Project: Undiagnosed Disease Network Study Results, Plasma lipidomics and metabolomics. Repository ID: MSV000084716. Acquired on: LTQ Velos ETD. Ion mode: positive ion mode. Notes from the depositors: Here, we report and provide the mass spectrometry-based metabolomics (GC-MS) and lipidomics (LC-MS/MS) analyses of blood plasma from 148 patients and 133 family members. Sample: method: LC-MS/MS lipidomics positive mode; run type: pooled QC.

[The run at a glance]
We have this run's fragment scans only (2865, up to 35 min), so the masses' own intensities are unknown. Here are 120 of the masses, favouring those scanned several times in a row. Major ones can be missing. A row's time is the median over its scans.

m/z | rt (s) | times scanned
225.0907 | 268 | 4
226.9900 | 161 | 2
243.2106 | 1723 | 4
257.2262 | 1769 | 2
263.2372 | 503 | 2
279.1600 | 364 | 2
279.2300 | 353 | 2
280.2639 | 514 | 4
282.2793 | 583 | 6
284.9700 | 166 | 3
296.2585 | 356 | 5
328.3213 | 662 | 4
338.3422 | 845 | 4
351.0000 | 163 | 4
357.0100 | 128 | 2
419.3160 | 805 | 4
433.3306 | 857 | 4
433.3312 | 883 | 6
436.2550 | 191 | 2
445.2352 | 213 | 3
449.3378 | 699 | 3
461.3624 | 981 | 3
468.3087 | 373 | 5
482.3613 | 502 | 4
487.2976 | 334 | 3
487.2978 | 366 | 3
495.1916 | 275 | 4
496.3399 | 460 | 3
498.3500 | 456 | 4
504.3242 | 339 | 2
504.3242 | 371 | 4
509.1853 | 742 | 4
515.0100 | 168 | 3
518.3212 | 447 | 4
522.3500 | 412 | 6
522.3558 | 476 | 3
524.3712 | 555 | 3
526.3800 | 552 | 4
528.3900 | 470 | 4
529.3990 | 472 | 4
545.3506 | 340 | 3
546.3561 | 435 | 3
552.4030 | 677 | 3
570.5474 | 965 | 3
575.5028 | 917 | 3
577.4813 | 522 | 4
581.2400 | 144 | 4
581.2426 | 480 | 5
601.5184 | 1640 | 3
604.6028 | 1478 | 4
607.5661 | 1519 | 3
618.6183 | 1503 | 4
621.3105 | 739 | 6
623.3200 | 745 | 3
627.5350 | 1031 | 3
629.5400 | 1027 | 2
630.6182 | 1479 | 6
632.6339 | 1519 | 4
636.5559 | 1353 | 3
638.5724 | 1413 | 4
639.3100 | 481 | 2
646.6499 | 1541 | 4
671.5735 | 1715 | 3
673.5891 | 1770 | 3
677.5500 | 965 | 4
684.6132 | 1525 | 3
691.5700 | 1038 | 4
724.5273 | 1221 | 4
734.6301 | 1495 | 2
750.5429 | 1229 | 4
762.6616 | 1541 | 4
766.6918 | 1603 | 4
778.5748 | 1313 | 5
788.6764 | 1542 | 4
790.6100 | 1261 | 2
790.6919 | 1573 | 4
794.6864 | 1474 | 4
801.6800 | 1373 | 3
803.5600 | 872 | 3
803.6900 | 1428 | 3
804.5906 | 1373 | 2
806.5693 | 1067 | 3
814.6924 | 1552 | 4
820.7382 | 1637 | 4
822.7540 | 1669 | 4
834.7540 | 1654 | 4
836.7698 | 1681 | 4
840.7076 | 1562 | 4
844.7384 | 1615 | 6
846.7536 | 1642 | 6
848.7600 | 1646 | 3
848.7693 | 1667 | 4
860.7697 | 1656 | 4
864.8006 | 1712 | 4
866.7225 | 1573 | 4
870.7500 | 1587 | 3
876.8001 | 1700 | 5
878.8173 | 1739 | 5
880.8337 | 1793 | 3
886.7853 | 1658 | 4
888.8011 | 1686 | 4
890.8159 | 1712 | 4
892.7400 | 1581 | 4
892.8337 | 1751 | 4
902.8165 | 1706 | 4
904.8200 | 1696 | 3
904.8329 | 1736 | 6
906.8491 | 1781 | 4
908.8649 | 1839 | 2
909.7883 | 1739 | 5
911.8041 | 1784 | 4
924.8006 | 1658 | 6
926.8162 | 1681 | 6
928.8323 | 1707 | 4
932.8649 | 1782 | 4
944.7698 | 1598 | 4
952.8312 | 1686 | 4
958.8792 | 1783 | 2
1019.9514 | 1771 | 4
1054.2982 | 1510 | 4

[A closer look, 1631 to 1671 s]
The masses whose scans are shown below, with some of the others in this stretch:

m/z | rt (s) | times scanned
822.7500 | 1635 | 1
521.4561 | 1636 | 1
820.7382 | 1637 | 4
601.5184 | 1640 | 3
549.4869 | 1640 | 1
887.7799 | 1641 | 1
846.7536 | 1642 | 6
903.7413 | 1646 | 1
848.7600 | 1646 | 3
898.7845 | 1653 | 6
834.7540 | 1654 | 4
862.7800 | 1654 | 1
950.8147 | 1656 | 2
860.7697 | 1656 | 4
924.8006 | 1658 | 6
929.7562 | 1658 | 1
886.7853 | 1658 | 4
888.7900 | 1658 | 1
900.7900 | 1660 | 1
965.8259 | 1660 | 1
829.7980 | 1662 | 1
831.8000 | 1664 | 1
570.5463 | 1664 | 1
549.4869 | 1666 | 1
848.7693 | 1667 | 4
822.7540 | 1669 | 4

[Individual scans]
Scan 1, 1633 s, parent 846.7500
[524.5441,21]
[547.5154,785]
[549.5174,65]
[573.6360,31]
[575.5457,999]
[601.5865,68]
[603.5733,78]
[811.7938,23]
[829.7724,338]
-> Ion formula probably C53H98NO6+. The selected precursor is its M+2 isotope peak.

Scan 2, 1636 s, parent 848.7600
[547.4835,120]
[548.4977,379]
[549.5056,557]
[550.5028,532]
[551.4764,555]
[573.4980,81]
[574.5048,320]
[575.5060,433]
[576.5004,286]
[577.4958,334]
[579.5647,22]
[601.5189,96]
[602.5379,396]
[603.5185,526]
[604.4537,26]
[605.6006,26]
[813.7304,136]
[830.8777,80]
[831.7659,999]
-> Ion formula probably C53H100NO6+. The selected precursor is its M+2 isotope peak.

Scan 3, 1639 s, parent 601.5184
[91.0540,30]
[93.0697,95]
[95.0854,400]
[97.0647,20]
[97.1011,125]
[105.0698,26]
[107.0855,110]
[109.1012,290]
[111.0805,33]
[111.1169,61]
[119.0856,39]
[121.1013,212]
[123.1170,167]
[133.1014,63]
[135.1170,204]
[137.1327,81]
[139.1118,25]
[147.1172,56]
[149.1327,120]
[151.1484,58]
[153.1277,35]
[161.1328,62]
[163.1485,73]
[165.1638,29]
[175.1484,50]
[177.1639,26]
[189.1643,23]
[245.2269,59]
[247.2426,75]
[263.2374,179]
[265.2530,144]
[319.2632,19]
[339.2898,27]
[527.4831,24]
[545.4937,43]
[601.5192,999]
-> Likely formula C39H70O5 ([M+H-H2O]+, ion C39H69O4+).
Fragment ions: 91.0540 C7H7+ | 93.0697 C7H9+ | 95.0854 C7H11+ | 97.0647 C6H9O+ | 97.1011 C7H13+ | 105.0698 C8H9+ | 107.0855 C8H11+ | 109.1012 C8H13+ | 111.0805 C7H11O+ | 111.1169 C8H15+ | 119.0856 C9H11+ | 121.1013 C9H13+ | 123.1170 C9H15+ | 133.1014 C10H13+ | 135.1170 C10H15+ | 137.1327 C10H17+ | 139.1118 C9H15O+ | 147.1172 C11H15+ | 149.1327 C11H17+ | 151.1484 C11H19+ | 153.1277 C10H17O+ | 161.1328 C12H17+ | 163.1485 C12H19+ | 165.1638 C12H21+ | 175.1484 C13H19+ | 177.1639 C13H21+ | 189.1643 C14H21+ | 245.2269 C18H29+ | 247.2426 C18H31+ | 263.2374 C18H31O+ | 265.2530 C18H33O+ | 319.2632 C21H35O2+ | 339.2898 C21H39O3+ | 527.4831 C36H63O2+ (C3H6O2 lost) | 545.4937 C36H65O3+ (C3H4O lost) | 601.5192 precursor

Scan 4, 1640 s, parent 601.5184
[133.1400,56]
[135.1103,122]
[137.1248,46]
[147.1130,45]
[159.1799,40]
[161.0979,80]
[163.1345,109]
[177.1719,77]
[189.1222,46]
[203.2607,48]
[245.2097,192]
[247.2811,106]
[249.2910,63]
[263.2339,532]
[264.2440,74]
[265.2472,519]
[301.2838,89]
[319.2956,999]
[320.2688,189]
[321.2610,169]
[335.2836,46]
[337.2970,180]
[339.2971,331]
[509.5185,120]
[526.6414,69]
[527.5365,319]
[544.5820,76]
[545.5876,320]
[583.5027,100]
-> Ion formula probably C39H69O4+.

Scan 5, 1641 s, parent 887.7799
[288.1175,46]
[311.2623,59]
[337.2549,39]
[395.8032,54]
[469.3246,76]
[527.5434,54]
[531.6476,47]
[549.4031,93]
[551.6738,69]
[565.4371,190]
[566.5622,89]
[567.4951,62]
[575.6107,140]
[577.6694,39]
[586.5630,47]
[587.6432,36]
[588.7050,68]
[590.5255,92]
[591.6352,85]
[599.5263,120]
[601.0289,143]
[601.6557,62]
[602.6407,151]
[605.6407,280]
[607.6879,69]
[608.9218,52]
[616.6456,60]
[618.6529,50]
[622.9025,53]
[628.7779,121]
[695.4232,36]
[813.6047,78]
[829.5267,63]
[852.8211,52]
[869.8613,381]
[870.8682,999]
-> The ion is C55H103N2O6+. This ion alone may not settle the call.

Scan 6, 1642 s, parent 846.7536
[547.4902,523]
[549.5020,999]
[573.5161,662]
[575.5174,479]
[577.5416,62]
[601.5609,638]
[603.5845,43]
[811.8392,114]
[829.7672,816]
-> The ion is C53H100NO6+. A better scan would help confirm this.

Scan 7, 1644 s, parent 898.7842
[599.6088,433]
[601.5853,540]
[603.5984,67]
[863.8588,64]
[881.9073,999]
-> Ion formula probably C57H104NO6+. Much of the strong signal is not assigned to this ion.

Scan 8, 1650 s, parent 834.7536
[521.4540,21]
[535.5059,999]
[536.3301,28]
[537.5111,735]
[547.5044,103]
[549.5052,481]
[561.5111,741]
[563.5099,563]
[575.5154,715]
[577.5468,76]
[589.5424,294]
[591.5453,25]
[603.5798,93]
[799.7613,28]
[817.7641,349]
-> The ion is C52H100NO6+.
Fragment ions: 535.5059 C35H67O3+ | 561.5111 C33H69O6+ | 589.5424 C35H73O6+

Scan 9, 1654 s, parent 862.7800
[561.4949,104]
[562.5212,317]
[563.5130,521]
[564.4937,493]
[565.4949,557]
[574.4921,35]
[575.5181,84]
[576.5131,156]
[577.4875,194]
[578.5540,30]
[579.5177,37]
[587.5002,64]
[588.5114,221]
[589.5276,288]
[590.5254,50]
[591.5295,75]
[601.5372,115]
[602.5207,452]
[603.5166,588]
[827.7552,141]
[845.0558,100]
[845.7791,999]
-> Ion formula probably C54H104NO6+. A better scan would help confirm this.

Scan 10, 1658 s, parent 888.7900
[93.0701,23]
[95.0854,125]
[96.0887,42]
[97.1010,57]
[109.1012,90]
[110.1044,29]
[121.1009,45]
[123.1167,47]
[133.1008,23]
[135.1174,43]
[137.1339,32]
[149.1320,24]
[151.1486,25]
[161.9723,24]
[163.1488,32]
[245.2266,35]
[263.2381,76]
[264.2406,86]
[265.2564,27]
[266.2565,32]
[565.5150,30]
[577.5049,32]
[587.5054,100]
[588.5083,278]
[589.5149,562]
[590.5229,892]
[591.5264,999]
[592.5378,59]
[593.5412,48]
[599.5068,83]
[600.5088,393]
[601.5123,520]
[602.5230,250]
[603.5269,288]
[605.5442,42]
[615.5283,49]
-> The ion is C56H104NO6+. The selected precursor is its M+2 isotope peak.

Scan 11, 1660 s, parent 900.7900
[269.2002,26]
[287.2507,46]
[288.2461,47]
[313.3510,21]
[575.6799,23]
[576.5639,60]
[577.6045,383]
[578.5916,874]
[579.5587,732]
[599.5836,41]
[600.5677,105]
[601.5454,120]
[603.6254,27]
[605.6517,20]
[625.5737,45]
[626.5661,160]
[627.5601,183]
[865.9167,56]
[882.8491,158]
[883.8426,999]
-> Ion formula probably C57H104NO6+. The selected precursor is its M+2 isotope peak.

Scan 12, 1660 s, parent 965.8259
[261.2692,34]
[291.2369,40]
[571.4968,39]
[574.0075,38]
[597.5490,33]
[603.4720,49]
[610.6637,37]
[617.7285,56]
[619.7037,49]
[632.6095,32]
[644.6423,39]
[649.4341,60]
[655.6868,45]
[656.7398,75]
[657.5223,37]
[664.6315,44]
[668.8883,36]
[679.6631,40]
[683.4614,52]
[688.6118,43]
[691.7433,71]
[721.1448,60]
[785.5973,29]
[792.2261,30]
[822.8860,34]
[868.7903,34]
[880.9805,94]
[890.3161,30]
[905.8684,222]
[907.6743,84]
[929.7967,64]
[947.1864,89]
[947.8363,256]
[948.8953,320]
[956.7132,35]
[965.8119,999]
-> Ion formula probably C61H109N2O6+. This ion alone may not settle the call.

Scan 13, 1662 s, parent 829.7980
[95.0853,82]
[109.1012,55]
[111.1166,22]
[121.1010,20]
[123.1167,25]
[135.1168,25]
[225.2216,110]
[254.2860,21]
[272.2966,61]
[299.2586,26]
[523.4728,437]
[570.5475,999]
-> Small ions: 109.1012 C8H13+, 95.0853 C7H11+.

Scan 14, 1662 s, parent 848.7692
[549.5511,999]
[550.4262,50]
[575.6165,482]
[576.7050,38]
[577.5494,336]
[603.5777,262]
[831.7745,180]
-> The ion is C53H102NO6+. A better scan would help confirm this.

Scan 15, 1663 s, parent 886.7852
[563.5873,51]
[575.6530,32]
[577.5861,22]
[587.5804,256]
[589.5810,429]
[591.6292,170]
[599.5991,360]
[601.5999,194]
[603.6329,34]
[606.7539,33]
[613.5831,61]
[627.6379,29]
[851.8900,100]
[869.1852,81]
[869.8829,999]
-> Ion formula probably C56H104NO6+.

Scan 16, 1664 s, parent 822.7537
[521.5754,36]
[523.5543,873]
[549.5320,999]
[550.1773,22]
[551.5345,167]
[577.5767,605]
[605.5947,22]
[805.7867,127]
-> Ion formula probably C51H100NO6+.

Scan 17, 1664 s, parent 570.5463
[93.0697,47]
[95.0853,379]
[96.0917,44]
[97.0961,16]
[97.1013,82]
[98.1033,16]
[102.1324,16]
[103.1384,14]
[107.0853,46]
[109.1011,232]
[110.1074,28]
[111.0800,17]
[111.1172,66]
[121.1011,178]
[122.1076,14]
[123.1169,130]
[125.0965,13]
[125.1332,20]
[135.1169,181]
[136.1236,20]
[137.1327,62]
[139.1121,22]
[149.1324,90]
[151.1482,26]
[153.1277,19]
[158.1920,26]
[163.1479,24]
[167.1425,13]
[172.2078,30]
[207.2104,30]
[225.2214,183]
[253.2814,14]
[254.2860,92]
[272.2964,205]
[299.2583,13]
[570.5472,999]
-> Formula candidates: C35H72NO4+ 0.85. Assuming C35H72NO4+: assigned product ions: 272.2964 C17H38NO+, 225.2214 C15H29O+, 207.2104 C15H27+, 163.1479 C12H19+, 153.1277 C10H17O+, 151.1482 C11H19+, 149.1324 C11H17+, 139.1121 C9H15O+, 137.1327 C10H17+, 135.1169 C10H15+, 125.1332 C9H17+, 123.1169 C9H15+, 121.1011 C9H13+, 111.1172 C8H15+, 111.0800 C7H11O+, 109.1011 C8H13+, 107.0853 C8H11+, 97.1013 C7H13+, 95.0853 C7H11+, 93.0697 C7H9+.

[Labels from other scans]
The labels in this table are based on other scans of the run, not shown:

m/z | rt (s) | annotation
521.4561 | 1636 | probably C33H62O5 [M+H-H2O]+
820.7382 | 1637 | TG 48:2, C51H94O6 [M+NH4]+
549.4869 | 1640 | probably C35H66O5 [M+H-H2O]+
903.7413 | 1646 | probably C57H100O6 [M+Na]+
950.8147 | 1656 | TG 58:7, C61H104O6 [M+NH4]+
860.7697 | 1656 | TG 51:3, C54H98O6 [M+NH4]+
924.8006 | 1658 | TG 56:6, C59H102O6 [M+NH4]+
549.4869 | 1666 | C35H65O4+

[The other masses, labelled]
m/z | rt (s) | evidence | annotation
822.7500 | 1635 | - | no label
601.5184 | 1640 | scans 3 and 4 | probably C39H70O5 [M+H-H2O]+
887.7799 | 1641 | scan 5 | probably C55H103N2O6+
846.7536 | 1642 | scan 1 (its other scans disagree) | perhaps an isotope peak of C53H98NO6+
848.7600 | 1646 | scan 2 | perhaps an isotope peak of C53H100NO6+
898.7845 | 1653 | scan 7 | tentatively C57H104NO6+ (the spectrum may be mixed)
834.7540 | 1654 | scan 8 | C52H100NO6+
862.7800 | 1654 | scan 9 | tentatively C54H104NO6+
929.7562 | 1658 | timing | probably [M+Na]+ of the molecule that gives 924.8006 (TG 56:6)
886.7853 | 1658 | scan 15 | tentatively C56H104NO6+
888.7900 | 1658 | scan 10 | perhaps an isotope peak of C56H104NO6+
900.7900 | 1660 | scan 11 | perhaps an isotope peak of C57H104NO6+
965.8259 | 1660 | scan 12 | tentatively C61H109N2O6+
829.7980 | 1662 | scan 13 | no label
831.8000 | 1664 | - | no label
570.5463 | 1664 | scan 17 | no label
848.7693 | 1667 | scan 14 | probably C53H102NO6+
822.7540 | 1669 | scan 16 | tentatively C51H100NO6+

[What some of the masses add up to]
- At 1658 s, 2 masses probably come from one molecule, TG 56:6 (C59H102O6): 924.8006 [M+NH4]+ and 929.7562 [M+Na]+.